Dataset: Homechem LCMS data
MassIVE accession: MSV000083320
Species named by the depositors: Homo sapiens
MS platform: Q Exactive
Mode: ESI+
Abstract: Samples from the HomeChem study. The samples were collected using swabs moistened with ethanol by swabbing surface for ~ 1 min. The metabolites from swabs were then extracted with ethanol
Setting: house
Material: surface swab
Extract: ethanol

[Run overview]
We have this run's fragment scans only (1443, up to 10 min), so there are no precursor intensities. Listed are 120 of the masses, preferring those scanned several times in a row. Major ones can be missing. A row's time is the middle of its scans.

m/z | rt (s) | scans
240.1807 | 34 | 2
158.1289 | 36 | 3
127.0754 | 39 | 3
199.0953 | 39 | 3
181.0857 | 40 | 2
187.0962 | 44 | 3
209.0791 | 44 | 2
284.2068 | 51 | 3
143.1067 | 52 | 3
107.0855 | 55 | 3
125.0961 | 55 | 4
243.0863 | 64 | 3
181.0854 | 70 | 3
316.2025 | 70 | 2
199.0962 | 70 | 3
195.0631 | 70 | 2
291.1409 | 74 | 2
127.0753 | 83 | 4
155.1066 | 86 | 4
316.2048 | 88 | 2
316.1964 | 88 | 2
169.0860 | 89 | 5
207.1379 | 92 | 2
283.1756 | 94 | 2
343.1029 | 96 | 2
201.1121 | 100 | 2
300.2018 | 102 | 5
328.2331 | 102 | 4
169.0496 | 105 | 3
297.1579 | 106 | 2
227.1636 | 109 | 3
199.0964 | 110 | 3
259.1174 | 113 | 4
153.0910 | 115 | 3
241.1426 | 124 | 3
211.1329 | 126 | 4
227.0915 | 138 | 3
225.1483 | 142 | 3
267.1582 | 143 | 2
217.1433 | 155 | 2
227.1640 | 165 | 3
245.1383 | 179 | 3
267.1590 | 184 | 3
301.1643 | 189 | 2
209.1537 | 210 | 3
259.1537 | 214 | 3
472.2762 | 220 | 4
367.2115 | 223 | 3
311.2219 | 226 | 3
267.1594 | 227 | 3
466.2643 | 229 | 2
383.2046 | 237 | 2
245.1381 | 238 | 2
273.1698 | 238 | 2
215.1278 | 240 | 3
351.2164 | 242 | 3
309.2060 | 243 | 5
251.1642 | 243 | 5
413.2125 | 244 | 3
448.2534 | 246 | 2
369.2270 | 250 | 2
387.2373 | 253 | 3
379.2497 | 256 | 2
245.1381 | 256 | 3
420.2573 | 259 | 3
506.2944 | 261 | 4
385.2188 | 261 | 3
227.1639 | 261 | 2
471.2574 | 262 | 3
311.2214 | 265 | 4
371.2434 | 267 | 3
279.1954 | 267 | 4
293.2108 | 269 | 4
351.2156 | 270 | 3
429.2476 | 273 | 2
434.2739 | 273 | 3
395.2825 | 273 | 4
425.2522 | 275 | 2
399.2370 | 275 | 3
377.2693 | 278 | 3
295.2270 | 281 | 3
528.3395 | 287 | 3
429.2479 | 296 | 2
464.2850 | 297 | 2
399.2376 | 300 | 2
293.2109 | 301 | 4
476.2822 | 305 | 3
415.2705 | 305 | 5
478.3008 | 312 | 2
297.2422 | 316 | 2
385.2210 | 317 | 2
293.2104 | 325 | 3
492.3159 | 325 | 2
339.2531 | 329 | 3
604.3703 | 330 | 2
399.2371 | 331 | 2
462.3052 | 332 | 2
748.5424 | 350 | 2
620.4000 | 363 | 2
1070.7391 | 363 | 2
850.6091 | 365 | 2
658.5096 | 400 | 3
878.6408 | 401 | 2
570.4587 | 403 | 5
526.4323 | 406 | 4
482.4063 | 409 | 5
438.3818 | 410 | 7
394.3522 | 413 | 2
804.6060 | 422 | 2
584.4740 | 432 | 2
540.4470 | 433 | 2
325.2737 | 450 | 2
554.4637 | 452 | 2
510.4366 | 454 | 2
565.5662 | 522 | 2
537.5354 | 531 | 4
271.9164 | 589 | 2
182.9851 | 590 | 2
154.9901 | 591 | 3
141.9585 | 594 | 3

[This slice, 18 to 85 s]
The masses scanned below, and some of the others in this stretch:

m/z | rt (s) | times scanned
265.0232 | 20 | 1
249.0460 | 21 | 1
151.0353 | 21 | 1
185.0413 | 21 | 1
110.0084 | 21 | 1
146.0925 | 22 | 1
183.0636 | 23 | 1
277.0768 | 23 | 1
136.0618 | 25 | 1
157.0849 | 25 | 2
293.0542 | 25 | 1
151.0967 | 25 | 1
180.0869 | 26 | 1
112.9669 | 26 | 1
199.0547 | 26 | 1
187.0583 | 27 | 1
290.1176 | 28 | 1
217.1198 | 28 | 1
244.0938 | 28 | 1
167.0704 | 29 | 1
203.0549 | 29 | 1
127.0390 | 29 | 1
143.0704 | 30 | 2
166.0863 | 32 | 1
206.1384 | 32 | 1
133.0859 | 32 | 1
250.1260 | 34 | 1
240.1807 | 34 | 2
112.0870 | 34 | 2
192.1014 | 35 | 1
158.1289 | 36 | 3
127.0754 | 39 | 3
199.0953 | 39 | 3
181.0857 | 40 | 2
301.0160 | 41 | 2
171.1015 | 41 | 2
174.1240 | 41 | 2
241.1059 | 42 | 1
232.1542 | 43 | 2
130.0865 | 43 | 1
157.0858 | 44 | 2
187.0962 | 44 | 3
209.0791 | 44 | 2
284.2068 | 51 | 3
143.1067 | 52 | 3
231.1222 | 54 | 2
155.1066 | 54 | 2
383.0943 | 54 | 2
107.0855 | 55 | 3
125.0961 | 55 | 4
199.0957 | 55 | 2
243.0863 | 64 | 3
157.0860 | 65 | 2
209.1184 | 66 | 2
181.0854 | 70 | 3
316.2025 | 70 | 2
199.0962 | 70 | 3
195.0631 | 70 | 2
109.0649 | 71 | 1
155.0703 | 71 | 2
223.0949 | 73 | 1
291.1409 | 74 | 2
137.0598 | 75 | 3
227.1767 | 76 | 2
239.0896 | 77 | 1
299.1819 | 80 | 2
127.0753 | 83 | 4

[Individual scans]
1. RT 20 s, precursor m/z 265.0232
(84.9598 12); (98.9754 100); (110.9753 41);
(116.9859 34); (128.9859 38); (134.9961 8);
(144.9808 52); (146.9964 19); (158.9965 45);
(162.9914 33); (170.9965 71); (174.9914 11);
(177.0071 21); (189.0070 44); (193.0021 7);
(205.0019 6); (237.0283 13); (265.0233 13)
Likely calcium adduct ion: CaC7H13O8+.

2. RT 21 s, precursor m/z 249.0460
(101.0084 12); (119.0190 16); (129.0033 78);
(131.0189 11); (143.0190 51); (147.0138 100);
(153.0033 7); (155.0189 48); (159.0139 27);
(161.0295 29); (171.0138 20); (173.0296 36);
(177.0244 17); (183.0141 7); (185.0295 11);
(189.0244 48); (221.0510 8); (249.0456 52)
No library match. Formula: undetermined. Neutral losses: C2H4O2 to 189.0244, CH2O2 + H2O to 185.0295.

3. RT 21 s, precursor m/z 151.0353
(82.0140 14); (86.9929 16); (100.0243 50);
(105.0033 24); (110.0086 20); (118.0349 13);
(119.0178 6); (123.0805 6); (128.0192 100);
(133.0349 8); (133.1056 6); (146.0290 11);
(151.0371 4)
Likely magnesium adduct ion: MgC5H7N2O2+.

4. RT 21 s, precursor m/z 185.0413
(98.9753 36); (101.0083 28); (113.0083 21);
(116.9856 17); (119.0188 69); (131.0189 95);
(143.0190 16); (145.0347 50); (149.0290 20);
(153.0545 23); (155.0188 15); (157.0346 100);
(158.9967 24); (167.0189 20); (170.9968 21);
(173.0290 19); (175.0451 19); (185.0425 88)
Tentative composition C6H10NaO5+. Another ion of the same compound would help confirm this. Some main peaks are unassigned, so the spectrum may be mixed.

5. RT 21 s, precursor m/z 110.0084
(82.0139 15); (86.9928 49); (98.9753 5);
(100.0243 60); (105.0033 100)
Likely magnesium adduct ion: MgC3H4NO2+.

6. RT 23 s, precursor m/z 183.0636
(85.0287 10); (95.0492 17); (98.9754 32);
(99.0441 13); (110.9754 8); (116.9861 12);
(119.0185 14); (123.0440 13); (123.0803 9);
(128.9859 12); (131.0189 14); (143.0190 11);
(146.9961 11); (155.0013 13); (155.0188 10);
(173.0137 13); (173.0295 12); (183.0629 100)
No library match. Formula: undetermined. Fragments with one fitting formula: 123.0440 C7H7O2+, 99.0441 C5H7O2+, 95.0492 C6H7O+, 85.0287 C4H5O2+.

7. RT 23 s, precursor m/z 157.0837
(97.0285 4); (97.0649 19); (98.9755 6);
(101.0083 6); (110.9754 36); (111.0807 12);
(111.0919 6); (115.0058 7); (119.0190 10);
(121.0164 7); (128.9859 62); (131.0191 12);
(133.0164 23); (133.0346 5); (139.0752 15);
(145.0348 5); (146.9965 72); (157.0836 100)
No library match. Formula: undetermined. Fragments with one fitting formula: 111.0919 C6H11N2+, 97.0285 C5H5O2+.

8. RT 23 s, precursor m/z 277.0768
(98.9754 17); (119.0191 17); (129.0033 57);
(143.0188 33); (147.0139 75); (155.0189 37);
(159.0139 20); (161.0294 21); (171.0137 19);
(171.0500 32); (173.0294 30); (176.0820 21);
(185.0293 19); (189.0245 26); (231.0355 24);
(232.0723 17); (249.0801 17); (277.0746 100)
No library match. Formula: undetermined. Neutral losses: C2H6O to 231.0355.

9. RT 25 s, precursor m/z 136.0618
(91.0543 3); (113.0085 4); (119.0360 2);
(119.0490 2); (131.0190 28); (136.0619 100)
Composition C5H6N5+; not identified further.

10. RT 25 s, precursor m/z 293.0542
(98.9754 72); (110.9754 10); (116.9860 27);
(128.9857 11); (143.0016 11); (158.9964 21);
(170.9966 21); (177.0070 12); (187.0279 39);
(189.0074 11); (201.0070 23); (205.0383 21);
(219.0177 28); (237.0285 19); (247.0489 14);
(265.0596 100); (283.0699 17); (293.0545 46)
Likely calcium adduct ion: CaC9H17O8+.

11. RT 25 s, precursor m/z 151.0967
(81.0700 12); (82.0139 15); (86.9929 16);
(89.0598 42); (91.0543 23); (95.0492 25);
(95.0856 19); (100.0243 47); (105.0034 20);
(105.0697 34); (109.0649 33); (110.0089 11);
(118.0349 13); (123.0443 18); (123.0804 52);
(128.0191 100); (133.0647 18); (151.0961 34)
Composition C6H15O4+; not identified further. Some main peaks are unassigned, so the spectrum may be mixed.

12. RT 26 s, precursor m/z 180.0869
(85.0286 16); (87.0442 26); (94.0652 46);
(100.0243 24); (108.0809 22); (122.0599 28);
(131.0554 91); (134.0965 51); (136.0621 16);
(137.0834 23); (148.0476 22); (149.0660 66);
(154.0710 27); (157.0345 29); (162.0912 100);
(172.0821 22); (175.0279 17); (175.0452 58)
Composition C6H14NO5+; not identified further. A better scan would help confirm this.

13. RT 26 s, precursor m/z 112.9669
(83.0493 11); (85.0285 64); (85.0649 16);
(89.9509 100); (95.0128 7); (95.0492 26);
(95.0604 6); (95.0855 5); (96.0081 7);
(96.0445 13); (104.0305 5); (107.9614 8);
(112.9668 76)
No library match. Formula: undetermined.

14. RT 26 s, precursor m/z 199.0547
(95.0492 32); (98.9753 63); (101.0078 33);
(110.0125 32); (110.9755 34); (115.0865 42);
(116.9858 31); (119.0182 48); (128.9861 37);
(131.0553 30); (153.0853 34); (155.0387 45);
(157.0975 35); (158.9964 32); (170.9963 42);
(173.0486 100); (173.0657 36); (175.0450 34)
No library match. Formula: undetermined. Fragments with one fitting formula: 95.0492 C6H7O+.

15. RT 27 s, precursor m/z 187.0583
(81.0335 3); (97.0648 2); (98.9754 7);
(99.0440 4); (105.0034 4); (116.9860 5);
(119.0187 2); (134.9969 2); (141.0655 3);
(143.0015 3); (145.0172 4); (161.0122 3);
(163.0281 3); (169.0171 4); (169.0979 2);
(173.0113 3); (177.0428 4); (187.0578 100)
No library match. Formula: undetermined. Fragments with one fitting formula: 141.0655 C6H9N2O2+, 99.0440 C5H7O2+, 97.0648 C6H9O+, 81.0335 C5H5O+.

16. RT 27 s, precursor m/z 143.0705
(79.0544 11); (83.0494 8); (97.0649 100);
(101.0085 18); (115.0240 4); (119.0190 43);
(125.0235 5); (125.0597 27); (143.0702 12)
C7H11O3+; most likely C7H10O3 as [M+H]+. No structure assigned.
Peak assignments: 143.0702 C7H11O3+ precursor; 125.0597 C7H9O2+; 97.0649 C6H9O+; 83.0494 C5H7O+; 79.0544 C6H7+

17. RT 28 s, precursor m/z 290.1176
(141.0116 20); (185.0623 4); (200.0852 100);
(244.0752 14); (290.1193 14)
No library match. Tentative formulas, best first: C11H20N3O4S+, score 0.09. Neutral losses: C2H6O to 244.0752.

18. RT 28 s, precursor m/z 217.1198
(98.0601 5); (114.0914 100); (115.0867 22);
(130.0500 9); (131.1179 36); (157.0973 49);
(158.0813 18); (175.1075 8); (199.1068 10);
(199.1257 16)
C9H17N2O4+; most likely C9H16N2O4 as [M+H]+. No structure assigned. Likely class: Carboxylic acids and derivatives.
Peak assignments: 199.1068 C9H15N2O3+; 175.1075 C7H15N2O3+; 158.0813 C7H12NO3+; 157.0973 C7H13N2O2+; 131.1179 C6H15N2O+; 130.0500 C5H8NO3+; 115.0867 C5H11N2O+; 114.0914 C6H12NO+; 98.0601 C5H8NO+
Chance of each structure for C9H16N2O4 [M+H]+: CC(=O)NCCCCNC(=O)CC(=O)O (in silico), p=0.20; something else, p=0.80

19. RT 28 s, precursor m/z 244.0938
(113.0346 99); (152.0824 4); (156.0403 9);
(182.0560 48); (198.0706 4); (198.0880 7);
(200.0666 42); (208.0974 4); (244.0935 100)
Tentative composition C9H14N3O5+. A better scan would help confirm this.
Peak assignments: 244.0935 C9H14N3O5+ precursor; 200.0666 C7H10N3O4+; 198.0880 C8H12N3O3+; 182.0560 C7H8N3O3+; 156.0403 C5H6N3O3+; 152.0824 C7H10N3O+; 113.0346 C4H5N2O2+

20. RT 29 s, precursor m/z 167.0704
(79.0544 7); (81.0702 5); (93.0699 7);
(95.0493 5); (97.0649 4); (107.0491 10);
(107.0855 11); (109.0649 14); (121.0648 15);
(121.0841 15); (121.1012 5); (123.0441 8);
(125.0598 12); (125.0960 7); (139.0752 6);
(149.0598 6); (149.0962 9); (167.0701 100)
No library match. Formula: undetermined. Neutral losses: C2H2O to 125.0598, CH2O2 to 121.0648, C2H4O2 to 107.0491, C2H2O3 to 93.0699. Fragments with one fitting formula: 125.0598 C7H9O2+, 123.0441 C7H7O2+, 121.0648 C8H9O+, 109.0649 C7H9O+, 107.0855 C8H11+, 107.0491 C7H7O+, 97.0649 C6H9O+, 95.0493 C6H7O+, 93.0699 C7H9+, 81.0702 C6H9+, 79.0544 C6H7+.

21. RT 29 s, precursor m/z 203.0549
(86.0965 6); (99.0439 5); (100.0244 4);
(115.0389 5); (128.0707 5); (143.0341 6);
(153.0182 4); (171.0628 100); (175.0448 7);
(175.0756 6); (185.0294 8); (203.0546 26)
Tentative composition C8H11O6+. Some main peaks are unassigned, so the spectrum may be mixed.

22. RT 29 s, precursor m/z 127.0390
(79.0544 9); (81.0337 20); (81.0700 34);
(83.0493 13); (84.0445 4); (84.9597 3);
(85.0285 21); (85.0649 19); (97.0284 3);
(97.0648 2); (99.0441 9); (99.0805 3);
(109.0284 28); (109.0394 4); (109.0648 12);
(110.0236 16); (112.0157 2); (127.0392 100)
Composition C6H7O3+; not identified further.

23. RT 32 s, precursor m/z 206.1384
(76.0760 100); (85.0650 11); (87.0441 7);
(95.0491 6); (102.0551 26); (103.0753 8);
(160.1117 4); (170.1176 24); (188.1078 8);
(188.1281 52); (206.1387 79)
Level 2: Dexpanthenol | C9H19NO4 | [M+H]+ | CC(C)(CO)C(O)C(=O)NCCCO. Class: Fatty Acyls.
Peak assignments: 206.1387 C9H20NO4+ precursor; 188.1281 C9H18NO3+; 170.1176 C9H16NO2+; 103.0753 C5H11O2+ (piece *C(O)C(C)(C)CO); 102.0551 C4H8NO2+ (piece *C(=O)NCCCO); 95.0491 C6H7O+; 85.0650 C5H9O+; 76.0760 C3H10NO+

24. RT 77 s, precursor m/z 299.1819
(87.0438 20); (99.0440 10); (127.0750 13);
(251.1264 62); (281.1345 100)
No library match. Formula: undetermined. Fragments with one fitting formula: 99.0440 C5H7O2+, 87.0438 C4H7O2+.

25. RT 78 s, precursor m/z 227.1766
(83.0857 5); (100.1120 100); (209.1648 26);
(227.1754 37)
[M+H]+ of C12H22N2O2; best candidate, uncertain: 1,8-diazacyclotetradecane-2,7-dione, O=C1CCCCC(=O)NCCCCCCN1.
Peak assignments: 227.1754 C12H23N2O2+ precursor; 209.1648 C12H21N2O+; 100.1120 C6H14N+; 83.0857 C6H11+
Chance of each structure for C12H22N2O2 [M+H]+: 1,8-diazacyclotetradecane-2,7-dione, O=C1CCCCC(=O)NCCCCCCN1, p=0.63; something else, p=0.37

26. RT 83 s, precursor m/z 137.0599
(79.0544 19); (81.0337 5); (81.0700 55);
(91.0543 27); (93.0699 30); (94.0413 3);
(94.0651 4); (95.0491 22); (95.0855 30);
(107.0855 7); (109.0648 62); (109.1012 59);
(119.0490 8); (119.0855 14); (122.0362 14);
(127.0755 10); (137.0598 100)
C8H9O2+; most likely C8H8O2 as [M+H]+. No structure assigned.
Peak assignments: 137.0598 C8H9O2+ precursor; 122.0362 C7H6O2+•; 119.0490 C8H7O+; 109.0648 C7H9O+; 95.0491 C6H7O+; 93.0699 C7H9+; 91.0543 C7H7+; 81.0700 C6H9+; 81.0337 C5H5O+; 79.0544 C6H7+
Chance of each structure for C8H8O2 [M+H]+: Phenylacetic acid, O=C(O)Cc1ccccc1, p=0.08; 4-Hydroxyphenylacetaldehyde, O=CCc1ccc(O)cc1, p=0.04; something else, p=0.88

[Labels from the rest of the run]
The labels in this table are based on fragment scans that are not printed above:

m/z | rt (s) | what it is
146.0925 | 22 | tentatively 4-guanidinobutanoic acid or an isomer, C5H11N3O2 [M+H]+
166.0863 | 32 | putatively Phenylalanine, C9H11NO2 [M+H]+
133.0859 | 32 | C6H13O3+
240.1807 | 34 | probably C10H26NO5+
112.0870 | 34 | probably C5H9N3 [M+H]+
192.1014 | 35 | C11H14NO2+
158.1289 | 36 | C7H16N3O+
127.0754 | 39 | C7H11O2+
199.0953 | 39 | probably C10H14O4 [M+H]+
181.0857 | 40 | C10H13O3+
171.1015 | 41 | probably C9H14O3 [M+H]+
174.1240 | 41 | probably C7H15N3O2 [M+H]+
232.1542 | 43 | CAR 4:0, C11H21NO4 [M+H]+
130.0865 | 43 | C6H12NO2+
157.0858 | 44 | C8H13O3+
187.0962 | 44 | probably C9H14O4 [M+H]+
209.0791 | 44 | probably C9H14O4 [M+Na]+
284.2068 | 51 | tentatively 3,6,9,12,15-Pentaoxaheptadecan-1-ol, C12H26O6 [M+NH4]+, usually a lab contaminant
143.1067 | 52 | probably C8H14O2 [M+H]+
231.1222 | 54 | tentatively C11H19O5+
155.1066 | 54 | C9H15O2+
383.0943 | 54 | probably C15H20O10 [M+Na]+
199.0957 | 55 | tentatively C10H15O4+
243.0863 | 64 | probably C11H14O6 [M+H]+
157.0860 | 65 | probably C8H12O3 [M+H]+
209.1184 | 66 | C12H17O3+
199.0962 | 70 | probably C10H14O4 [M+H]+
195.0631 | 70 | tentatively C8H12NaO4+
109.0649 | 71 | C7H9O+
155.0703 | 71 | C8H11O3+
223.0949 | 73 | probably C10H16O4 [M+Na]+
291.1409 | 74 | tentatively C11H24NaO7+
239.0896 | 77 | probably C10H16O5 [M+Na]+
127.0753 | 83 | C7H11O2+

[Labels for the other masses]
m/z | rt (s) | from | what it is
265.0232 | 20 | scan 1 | probably a calcium adduct ion
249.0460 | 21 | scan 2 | not assigned
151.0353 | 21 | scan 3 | probably a magnesium adduct ion
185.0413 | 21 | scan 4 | tentatively C6H10NaO5+ (the spectrum may be mixed)
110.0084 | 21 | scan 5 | probably a magnesium adduct ion
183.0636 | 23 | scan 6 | not assigned
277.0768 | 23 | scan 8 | not assigned
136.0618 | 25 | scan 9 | probably C5H6N5+
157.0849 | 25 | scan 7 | not assigned
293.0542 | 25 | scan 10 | probably a calcium adduct ion
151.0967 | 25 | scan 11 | probably C6H15O4+ (the spectrum may be mixed)
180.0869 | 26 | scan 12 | probably C6H14NO5+
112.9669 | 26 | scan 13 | not assigned
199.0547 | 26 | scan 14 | not assigned
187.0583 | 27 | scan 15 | not assigned
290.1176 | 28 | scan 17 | not assigned
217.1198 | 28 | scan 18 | probably C9H16N2O4 [M+H]+
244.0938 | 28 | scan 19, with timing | tentatively C9H14N3O5+, though it may just be [M+K]+ of the molecule that gives 206.1384 (putatively Dexpanthenol)
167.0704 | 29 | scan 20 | not assigned
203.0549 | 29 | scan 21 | tentatively C8H11O6+ (the spectrum may be mixed)
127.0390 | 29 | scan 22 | probably C6H7O3+
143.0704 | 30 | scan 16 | probably C7H10O3 [M+H]+
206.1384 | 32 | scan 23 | putatively Dexpanthenol, C9H19NO4 [M+H]+
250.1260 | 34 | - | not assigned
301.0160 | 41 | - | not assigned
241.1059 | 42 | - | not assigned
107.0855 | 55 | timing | probably [M+H-2H2O]+ of the molecule that gives 143.1067 (C8H14O2)
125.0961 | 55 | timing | probably [M+H-H2O]+ of the molecule that gives 143.1067 (C8H14O2)
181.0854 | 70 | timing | probably [M+H-H2O]+ of the molecule that gives 199.0962 (C10H14O4)
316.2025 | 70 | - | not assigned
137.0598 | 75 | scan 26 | probably C8H8O2 [M+H]+
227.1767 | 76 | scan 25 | tentatively 1,8-diazacyclotetradecane-2,7-dione, C12H22N2O2 [M+H]+, usually a lab contaminant
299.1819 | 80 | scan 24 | not assigned

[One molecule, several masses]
- At 52 s, 3 masses probably come from one molecule, C8H14O2: 143.1067 [M+H]+, 125.0961 [M+H-H2O]+ and 107.0855 [M+H-2H2O]+.
- At 70 s, 2 masses probably come from one molecule, C10H14O4: 199.0962 [M+H]+ and 181.0854 [M+H-H2O]+.